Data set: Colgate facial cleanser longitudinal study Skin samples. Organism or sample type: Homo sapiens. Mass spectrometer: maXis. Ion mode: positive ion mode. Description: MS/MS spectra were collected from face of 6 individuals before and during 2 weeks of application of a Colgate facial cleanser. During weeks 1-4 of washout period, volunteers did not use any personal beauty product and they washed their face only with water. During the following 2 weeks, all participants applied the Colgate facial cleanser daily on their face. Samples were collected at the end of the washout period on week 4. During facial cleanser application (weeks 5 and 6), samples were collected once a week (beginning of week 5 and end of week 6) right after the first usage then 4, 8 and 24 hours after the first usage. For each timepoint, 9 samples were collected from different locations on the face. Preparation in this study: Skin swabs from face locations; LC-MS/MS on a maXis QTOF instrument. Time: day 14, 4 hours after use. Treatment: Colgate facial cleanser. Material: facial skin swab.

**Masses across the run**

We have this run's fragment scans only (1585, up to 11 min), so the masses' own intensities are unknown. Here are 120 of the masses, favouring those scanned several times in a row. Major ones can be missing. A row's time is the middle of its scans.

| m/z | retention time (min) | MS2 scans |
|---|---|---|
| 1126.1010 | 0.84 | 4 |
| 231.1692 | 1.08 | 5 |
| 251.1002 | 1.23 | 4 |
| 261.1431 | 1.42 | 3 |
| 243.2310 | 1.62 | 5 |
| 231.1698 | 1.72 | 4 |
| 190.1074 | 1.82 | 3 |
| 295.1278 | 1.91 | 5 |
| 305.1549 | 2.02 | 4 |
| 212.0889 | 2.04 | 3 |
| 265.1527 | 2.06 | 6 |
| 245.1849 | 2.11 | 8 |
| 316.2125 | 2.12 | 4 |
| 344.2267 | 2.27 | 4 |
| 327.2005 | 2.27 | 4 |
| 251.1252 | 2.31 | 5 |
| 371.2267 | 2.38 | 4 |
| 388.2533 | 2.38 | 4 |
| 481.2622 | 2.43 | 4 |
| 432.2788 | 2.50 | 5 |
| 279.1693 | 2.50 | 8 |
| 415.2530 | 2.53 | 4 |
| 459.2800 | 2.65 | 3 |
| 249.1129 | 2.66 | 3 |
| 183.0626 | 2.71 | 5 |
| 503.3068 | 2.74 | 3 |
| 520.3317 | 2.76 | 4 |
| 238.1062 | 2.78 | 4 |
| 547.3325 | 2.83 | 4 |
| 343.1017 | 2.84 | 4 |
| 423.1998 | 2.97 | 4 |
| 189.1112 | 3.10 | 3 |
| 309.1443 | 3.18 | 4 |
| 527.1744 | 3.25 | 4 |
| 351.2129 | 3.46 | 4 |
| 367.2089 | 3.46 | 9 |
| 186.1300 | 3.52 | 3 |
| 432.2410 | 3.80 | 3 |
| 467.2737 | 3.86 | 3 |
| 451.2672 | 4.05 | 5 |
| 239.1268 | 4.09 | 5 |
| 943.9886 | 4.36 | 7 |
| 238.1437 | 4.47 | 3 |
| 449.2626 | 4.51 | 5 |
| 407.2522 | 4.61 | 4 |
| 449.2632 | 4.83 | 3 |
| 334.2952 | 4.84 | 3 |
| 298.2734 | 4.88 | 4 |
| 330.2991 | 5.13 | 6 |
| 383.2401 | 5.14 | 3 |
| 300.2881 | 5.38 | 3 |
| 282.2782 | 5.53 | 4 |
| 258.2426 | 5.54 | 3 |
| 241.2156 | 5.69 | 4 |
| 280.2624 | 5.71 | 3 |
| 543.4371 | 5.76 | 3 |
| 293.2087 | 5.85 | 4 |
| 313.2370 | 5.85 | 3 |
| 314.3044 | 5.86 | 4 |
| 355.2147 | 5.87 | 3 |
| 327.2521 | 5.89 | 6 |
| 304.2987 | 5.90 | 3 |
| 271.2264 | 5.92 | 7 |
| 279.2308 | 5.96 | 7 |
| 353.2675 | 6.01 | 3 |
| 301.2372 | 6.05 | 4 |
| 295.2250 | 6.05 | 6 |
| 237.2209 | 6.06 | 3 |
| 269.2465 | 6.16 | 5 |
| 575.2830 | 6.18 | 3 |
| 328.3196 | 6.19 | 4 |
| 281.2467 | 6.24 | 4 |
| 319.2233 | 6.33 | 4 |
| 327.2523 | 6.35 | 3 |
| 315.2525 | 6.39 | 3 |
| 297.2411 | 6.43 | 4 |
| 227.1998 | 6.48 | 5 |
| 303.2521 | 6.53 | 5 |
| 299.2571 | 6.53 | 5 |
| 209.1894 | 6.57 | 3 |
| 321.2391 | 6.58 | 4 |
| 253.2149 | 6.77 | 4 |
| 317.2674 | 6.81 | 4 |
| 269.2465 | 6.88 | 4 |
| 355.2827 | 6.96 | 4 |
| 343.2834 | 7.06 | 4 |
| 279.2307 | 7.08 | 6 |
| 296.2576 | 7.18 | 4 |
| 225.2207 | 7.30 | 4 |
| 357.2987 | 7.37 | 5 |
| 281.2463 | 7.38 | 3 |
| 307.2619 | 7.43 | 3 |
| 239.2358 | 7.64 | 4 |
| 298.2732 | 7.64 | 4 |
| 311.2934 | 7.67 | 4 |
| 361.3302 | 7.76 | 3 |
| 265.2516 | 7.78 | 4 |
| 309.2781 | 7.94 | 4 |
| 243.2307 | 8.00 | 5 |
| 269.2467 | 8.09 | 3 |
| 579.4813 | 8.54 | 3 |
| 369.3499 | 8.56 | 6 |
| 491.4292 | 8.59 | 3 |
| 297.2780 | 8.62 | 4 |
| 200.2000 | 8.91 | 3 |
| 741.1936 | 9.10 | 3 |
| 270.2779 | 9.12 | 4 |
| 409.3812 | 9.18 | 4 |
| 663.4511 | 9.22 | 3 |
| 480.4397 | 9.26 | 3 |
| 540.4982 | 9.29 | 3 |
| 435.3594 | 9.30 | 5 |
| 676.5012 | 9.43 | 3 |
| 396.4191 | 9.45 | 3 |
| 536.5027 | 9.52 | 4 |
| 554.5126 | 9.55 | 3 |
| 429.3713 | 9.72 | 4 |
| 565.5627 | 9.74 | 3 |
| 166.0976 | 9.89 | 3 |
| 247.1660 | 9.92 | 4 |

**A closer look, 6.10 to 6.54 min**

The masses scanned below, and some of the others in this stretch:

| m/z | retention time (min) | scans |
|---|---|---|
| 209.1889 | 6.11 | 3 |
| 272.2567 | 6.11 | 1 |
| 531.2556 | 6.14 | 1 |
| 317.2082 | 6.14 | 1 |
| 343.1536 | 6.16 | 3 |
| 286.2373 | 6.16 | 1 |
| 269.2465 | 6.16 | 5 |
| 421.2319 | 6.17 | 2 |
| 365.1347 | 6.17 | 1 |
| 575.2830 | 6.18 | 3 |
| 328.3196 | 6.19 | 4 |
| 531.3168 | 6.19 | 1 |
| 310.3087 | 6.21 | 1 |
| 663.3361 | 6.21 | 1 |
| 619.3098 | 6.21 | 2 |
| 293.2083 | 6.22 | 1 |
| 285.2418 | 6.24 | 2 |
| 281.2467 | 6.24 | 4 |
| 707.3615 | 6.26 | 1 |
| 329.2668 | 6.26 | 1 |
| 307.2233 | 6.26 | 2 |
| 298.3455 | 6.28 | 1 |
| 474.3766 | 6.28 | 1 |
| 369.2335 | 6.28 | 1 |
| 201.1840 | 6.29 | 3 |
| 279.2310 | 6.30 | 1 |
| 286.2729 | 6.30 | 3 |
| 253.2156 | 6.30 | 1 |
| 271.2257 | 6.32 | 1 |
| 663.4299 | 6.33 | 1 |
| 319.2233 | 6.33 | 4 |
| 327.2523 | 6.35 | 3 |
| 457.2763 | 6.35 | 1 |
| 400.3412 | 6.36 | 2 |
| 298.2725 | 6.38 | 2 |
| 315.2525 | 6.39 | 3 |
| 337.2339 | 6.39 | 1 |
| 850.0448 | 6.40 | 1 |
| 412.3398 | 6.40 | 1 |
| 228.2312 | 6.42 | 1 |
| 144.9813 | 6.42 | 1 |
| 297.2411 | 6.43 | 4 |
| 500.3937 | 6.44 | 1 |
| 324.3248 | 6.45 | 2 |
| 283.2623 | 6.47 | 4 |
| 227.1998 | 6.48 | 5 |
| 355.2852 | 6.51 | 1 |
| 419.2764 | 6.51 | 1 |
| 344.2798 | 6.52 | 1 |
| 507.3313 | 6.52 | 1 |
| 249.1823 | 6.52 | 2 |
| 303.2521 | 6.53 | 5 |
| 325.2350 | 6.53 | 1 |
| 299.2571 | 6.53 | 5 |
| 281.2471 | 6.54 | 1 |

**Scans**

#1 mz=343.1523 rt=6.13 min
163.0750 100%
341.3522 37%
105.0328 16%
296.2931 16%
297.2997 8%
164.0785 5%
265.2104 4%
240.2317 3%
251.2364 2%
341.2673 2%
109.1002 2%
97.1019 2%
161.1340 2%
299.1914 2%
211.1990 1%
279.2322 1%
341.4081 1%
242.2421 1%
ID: [M+H]+ of C20H22O5: Di(propylene glycol) dibenzoate, CC(COCC(C)OC(=O)c1ccccc1)OC(=O)c1ccccc1, or an isomer much like it. Confidence 0.91. Likely class: Benzene and substituted derivatives.
Peak assignments:
105.0328 = C7H5O+
163.0750 = C10H11O2+
Structure candidates for C20H22O5 [M+H]+, most likely first:
0.44 Di(propylene glycol) dibenzoate, CC(COCC(C)OC(=O)c1ccccc1)OC(=O)c1ccccc1
0.17 2-(2-benzoyloxypropoxy)propyl benzoate, CC(COC(=O)c1ccccc1)OCC(C)OC(=O)c1ccccc1
0.10 2-(1-benzoyloxypropan-2-yloxy)propyl benzoate, CC(COC(=O)c1ccccc1)OC(C)COC(=O)c1ccccc1
0.07 3-(3-benzoyloxypropoxy)propyl benzoate, O=C(OCCCOCCCOC(=O)c1ccccc1)c1ccccc1
0.22 none of these

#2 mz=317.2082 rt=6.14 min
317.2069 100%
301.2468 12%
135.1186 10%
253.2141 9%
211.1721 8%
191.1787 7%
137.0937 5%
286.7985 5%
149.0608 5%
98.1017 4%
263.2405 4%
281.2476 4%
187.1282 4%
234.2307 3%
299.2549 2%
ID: Best ion formula, uncertain: C20H29O3+. This scan alone may not settle the call.

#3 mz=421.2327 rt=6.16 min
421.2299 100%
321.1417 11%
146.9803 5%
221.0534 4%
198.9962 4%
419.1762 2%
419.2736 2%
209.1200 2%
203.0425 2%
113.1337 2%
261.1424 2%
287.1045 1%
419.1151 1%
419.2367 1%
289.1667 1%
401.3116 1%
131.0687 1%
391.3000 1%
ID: [M+Na]+ of C18H39O7P; best candidate, uncertain: Tri(butoxyethyl)phosphate, CCCCOCCOP(=O)(OCCOCCCC)OCCOCCCC. Confidence 0.61. Likely class: Organic phosphoric acids and derivatives.
Peak assignments:
131.0687 = C6H11O3+
146.9803 = C2H5NaO4P+
198.9962 = C2H9NaO7P+
203.0425 = C6H13NaO4P+
221.0534 = C6H15NaO5P+
321.1417 = C12H27NaO6P+
421.2299 = C18H39NaO7P+ precursor
Structure candidates for C18H39O7P [M+Na]+, most likely first:
0.70 Tri(butoxyethyl)phosphate, CCCCOCCOP(=O)(OCCOCCCC)OCCOCCCC
0.30 none of these

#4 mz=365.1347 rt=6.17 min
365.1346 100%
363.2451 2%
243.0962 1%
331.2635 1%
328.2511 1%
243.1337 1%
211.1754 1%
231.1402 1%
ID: Elutes with scan 1, and the two masses fit one molecule, C20H22O5, as [M+H]+ there and [M+Na]+ here. The ion is then C20H22NaO5+.

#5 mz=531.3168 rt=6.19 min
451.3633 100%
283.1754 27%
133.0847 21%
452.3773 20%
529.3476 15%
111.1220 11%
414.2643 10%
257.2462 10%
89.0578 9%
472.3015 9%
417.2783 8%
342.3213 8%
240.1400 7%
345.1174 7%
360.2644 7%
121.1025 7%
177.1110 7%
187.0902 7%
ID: Likely formula C24H50O10S ([M+H]+, ion C24H51O10S+). This scan alone may not settle the call. Confidence 0.70.
Peak assignments:
133.0847 = C6H13O3+
177.1110 = C8H17O4+
257.2462 = C16H33O2+
283.1754 = C12H27O7+
345.1174 = C12H25O9S+
451.3633 = C24H51O7+
Structure candidates for C24H50O10S [M+H]+, most likely first:
0.24 CCCCCCCCCCCCOCCOCCOCCOCCOCCOCCOS(=O)(=O)O
0.76 none of these

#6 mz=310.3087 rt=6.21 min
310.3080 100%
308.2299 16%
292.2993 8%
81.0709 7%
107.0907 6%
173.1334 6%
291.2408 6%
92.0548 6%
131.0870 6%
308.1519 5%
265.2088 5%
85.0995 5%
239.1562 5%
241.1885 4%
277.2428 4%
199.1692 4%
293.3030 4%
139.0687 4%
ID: Best ion formula, uncertain: C20H40NO+. This scan alone may not settle the call.

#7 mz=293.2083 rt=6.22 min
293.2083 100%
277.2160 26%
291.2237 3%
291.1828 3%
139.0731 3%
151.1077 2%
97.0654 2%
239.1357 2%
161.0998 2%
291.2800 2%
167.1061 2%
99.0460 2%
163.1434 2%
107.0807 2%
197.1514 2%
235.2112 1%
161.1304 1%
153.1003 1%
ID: Composition C16H30NaO3+; not identified further. Another ion of the same compound would help confirm this.

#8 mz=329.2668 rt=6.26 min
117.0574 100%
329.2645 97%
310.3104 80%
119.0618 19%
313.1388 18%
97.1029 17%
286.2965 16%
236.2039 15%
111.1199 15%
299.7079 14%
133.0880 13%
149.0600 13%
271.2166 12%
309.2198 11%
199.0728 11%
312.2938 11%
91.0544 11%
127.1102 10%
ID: Best ion formula, uncertain: C19H37O4+. This scan alone may not settle the call. Some main peaks are unassigned, so the spectrum may be mixed.

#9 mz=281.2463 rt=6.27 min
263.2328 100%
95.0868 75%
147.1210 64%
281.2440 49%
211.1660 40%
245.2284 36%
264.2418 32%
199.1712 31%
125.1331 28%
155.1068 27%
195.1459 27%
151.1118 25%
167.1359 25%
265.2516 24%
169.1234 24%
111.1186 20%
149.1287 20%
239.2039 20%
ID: Best ion formula, uncertain: C18H33O2+.

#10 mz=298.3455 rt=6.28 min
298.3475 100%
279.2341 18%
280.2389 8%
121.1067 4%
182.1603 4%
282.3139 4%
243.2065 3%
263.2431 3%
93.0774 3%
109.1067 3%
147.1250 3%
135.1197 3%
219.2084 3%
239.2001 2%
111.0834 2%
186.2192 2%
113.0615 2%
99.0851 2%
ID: Best ion formula, uncertain: C20H44N+.

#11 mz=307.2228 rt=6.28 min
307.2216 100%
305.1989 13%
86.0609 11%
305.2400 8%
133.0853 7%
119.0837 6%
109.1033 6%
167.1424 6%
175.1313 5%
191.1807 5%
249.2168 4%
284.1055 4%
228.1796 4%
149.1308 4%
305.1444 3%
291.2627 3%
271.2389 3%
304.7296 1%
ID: Composition C17H32NaO3+; not identified further. Another ion of the same compound would help confirm this.

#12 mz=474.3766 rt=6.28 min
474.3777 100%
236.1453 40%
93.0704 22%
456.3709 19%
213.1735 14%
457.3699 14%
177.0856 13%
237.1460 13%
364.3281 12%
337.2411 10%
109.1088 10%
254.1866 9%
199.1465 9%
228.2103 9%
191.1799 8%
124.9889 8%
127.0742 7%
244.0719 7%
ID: Best ion formula, uncertain: C26H52NO6+. This scan alone may not settle the call.

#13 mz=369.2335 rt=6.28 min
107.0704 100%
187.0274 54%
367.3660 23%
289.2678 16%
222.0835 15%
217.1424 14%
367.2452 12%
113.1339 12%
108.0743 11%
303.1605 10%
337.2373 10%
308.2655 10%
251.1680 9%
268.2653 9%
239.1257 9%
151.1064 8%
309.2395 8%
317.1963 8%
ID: Mass differences fit HPO3 to 289.2678. Small ions: 151.1064 C5H15N2O3+.

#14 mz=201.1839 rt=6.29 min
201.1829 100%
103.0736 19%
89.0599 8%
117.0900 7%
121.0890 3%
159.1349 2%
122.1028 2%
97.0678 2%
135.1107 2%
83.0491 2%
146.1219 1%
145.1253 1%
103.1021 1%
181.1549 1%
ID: Likely formula C12H24O2 ([M+H]+, ion C12H25O2+). Confidence 0.89. Likely class: Fatty Acyls. This scan alone may not settle the call.
Peak assignments:
83.0491 = C5H7O+
103.0736 = C5H11O2+
117.0900 = C6H13O2+
201.1829 = C12H25O2+ precursor

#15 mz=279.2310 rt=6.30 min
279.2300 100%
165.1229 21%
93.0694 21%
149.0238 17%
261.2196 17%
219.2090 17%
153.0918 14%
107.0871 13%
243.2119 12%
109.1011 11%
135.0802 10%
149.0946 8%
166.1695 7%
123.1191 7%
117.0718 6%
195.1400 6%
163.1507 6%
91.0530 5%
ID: Composition C18H31O2+; not identified further.

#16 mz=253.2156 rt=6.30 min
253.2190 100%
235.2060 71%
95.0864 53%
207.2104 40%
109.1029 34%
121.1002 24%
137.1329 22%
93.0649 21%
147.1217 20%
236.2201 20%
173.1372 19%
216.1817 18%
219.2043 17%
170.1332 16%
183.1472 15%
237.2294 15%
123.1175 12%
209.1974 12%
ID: Mass differences fit CH2O2 to 207.2104. Formula candidates: C16H29O2+, score 0.89. If right, neutral C16H28O2, [M+H]+. Assuming C16H29O2+: assigned product ions: 235.2060 C16H27O+, 207.2104 C15H27+, 137.1329 C10H17+, 123.1175 C9H15+, 121.1002 C9H13+, 95.0864 C7H11+.

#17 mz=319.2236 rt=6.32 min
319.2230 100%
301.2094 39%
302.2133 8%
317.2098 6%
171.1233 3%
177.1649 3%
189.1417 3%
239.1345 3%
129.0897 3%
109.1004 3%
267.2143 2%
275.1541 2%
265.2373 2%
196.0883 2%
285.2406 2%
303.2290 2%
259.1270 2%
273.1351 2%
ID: Best ion formula, uncertain: C18H32NaO3+.

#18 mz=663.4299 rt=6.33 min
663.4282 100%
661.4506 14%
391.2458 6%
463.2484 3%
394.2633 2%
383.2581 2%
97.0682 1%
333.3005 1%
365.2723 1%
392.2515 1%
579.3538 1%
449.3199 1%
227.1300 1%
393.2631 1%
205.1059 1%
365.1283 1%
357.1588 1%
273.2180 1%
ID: Composition C32H64NaO12+; not identified further. Another ion of the same compound would help confirm this.

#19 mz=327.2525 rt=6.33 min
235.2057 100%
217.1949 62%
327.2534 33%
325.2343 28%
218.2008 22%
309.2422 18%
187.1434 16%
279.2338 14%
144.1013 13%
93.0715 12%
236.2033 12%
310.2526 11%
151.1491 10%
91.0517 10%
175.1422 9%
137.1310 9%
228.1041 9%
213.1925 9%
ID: Tentatively the lipid MG 16:2 (C19H34O4, [M+H]+). Confidence 0.58.
Peak assignments:
137.1310 = C10H17+
217.1949 = C16H25+
235.2057 = C16H27O+
309.2422 = C19H33O3+
327.2534 = C19H35O4+ precursor

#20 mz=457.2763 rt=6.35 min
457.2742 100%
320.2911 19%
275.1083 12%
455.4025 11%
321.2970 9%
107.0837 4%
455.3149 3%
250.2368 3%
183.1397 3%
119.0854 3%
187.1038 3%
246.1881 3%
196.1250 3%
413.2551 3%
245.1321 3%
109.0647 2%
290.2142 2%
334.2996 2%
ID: Best ion formula, uncertain: C22H42NaO8+. This scan alone may not settle the call.

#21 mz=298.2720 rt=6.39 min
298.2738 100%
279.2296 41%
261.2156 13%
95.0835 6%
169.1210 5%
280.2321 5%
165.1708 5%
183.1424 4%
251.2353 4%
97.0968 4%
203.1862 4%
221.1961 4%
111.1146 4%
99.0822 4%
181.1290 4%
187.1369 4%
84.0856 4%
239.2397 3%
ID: Best ion formula, uncertain: C18H36NO2+.

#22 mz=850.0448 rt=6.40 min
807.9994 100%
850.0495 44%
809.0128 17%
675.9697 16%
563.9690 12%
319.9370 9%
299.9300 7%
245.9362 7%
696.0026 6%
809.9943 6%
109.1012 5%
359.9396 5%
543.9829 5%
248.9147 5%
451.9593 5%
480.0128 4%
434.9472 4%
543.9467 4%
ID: Mass differences fit C3H6 to 807.9994. Small ions: 109.1012 C8H13+.

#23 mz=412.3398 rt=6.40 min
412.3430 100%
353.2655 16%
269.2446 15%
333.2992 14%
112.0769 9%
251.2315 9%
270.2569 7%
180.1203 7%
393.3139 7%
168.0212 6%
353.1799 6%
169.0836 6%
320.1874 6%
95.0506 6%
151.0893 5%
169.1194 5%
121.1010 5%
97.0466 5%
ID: Best ion formula, uncertain: C24H46NO4+. This scan alone may not settle the call.

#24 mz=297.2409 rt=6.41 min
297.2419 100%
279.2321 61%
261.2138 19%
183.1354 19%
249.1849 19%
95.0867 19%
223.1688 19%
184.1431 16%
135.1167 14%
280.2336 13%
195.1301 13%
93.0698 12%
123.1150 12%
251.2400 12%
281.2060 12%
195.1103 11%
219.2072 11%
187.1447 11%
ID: Composition C18H33O3+; not identified further.

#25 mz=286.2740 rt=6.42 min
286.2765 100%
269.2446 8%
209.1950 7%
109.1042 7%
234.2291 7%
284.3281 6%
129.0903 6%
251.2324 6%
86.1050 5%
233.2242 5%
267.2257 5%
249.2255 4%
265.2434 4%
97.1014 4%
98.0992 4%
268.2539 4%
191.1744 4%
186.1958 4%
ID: Small ions: 97.1014 C7H13+.

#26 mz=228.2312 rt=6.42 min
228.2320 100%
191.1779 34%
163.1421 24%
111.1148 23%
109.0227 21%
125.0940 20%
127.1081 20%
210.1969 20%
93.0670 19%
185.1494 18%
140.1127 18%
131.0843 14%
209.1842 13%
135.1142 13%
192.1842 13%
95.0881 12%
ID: Best ion formula, uncertain: C14H30NO+. This scan alone may not settle the call. Some main peaks are unassigned, so the spectrum may be mixed.

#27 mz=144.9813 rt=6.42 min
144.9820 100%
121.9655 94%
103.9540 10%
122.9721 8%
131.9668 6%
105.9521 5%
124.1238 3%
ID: Reads as inorganic or metal-containing ion. Confidence 0.80.

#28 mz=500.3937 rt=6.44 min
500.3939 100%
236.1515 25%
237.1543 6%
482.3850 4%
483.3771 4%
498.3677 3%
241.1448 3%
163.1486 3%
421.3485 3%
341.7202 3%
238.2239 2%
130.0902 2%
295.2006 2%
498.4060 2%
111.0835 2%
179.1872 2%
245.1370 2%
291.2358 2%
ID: Best ion formula, uncertain: C28H54NO6+.

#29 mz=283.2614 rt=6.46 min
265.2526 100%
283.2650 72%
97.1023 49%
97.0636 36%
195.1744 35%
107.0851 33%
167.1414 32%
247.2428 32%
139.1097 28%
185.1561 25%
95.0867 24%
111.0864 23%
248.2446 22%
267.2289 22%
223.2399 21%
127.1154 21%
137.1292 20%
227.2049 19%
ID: Mass differences fit C2H4O2 to 223.2399.

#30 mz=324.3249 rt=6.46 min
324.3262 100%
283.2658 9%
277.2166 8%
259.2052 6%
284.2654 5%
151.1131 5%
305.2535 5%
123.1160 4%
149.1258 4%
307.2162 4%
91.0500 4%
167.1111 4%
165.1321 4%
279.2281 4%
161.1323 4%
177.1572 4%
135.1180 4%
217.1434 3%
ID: Best ion formula, uncertain: C21H42NO+. This scan alone may not settle the call.

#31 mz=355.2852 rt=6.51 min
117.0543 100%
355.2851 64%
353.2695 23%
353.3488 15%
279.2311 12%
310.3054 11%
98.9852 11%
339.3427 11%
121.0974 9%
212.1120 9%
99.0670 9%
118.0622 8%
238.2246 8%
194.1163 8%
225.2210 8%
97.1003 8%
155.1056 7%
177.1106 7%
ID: Best ion formula, uncertain: C21H39O4+. This scan alone may not settle the call. Confidence 0.80.
Peak assignments:
97.1003 = C7H13+
117.0543 = C5H9O3+
155.1056 = C9H15O2+
225.2210 = C15H29O+
279.2311 = C18H31O2+
355.2851 = C21H39O4+ precursor

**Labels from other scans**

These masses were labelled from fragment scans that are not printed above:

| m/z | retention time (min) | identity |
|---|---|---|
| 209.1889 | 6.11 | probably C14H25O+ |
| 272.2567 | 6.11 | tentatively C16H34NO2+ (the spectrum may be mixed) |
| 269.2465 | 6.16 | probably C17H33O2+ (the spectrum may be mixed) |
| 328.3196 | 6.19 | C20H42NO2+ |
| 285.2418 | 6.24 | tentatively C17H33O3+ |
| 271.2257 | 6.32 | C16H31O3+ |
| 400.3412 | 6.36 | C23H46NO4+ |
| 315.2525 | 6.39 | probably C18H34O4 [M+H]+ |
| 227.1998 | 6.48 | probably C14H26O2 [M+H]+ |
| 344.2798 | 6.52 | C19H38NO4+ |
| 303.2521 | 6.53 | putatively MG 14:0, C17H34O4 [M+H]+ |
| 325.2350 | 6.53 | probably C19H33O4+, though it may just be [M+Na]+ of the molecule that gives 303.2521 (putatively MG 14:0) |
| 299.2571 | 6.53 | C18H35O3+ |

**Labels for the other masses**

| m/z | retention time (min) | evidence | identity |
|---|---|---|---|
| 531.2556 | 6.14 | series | probably an ethoxylated polymer, in a series 44.026 Da apart in neutral mass |
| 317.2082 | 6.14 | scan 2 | tentatively C20H29O3+ |
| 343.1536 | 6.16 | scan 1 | Di(propylene glycol) dibenzoate or an isomer, C20H22O5 [M+H]+, usually a lab contaminant |
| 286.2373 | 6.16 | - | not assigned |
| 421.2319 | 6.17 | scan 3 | tentatively Tri(butoxyethyl)phosphate, C18H39O7P [M+Na]+, usually a lab contaminant |
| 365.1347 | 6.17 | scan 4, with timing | probably [M+Na]+ of the molecule that gives 343.1536 (Di(propylene glycol) dibenzoate or an isomer), usually a lab contaminant |
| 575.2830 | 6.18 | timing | probably [M+2Na-H]+ of the molecule that gives 531.3168 (C24H50O10S) |
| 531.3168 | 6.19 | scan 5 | probably C24H50O10S [M+H]+ |
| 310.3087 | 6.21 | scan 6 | tentatively C20H40NO+ |
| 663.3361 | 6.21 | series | probably an ethoxylated polymer, in a series 44.026 Da apart in neutral mass |
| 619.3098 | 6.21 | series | probably an ethoxylated polymer, in a series 44.026 Da apart in neutral mass |
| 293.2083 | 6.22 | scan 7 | probably C16H30NaO3+ |
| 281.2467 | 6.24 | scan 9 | tentatively C18H33O2+ |
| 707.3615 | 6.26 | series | probably an ethoxylated polymer, in a series 44.026 Da apart in neutral mass |
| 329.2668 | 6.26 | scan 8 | tentatively C19H37O4+ (the spectrum may be mixed) |
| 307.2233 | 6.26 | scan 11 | probably C17H32NaO3+ |
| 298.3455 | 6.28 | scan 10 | tentatively C20H44N+ |
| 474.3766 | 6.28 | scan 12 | tentatively C26H52NO6+ |
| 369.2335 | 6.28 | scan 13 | not assigned |
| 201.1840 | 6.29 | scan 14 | probably C12H24O2 [M+H]+ |
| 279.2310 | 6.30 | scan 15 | probably C18H31O2+ |
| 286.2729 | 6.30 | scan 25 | not assigned |
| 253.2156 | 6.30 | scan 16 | not assigned |
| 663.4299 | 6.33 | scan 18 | probably C32H64NaO12+ |
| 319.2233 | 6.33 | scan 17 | tentatively C18H32NaO3+ |
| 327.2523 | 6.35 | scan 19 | tentatively MG 16:2, C19H34O4 [M+H]+ |
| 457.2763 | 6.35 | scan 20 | tentatively C22H42NaO8+ |
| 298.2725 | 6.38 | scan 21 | tentatively C18H36NO2+ |
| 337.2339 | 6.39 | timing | probably [M+Na]+ of the molecule that gives 315.2525 (C18H34O4) |
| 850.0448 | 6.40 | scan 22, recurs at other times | not assigned (perhaps background, or a peak's tail) |
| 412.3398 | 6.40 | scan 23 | tentatively C24H46NO4+ |
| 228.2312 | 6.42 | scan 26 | tentatively C14H30NO+ (the spectrum may be mixed) |
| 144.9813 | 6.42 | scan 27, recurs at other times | probably an inorganic or metal-containing ion (perhaps background, or a peak's tail) |
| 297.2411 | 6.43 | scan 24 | probably C18H33O3+ |
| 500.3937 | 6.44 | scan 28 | tentatively C28H54NO6+ |
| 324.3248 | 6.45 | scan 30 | tentatively C21H42NO+ |
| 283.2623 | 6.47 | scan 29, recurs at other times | not assigned (perhaps background, or a peak's tail) |
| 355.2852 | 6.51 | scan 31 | tentatively C21H39O4+ |
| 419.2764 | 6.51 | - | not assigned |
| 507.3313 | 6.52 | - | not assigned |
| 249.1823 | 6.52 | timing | probably [M+Na]+ of the molecule that gives 227.1998 (C14H26O2) |
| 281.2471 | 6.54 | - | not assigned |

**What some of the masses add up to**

- At 6.16 min, 2 masses probably come from one molecule, Di(propylene glycol) dibenzoate or an isomer (C20H22O5), usually a lab contaminant: 343.1536 [M+H]+ and 365.1347 [M+Na]+.
- At 6.19 min, 2 masses probably come from one molecule, C24H50O10S: 531.3168 [M+H]+ and 575.2830 [M+2Na-H]+.
- At 6.39 min, 2 masses probably come from one molecule, C18H34O4: 315.2525 [M+H]+ and 337.2339 [M+Na]+.
- At 6.48 min, 2 masses probably come from one molecule, C14H26O2: 227.1998 [M+H]+ and 249.1823 [M+Na]+.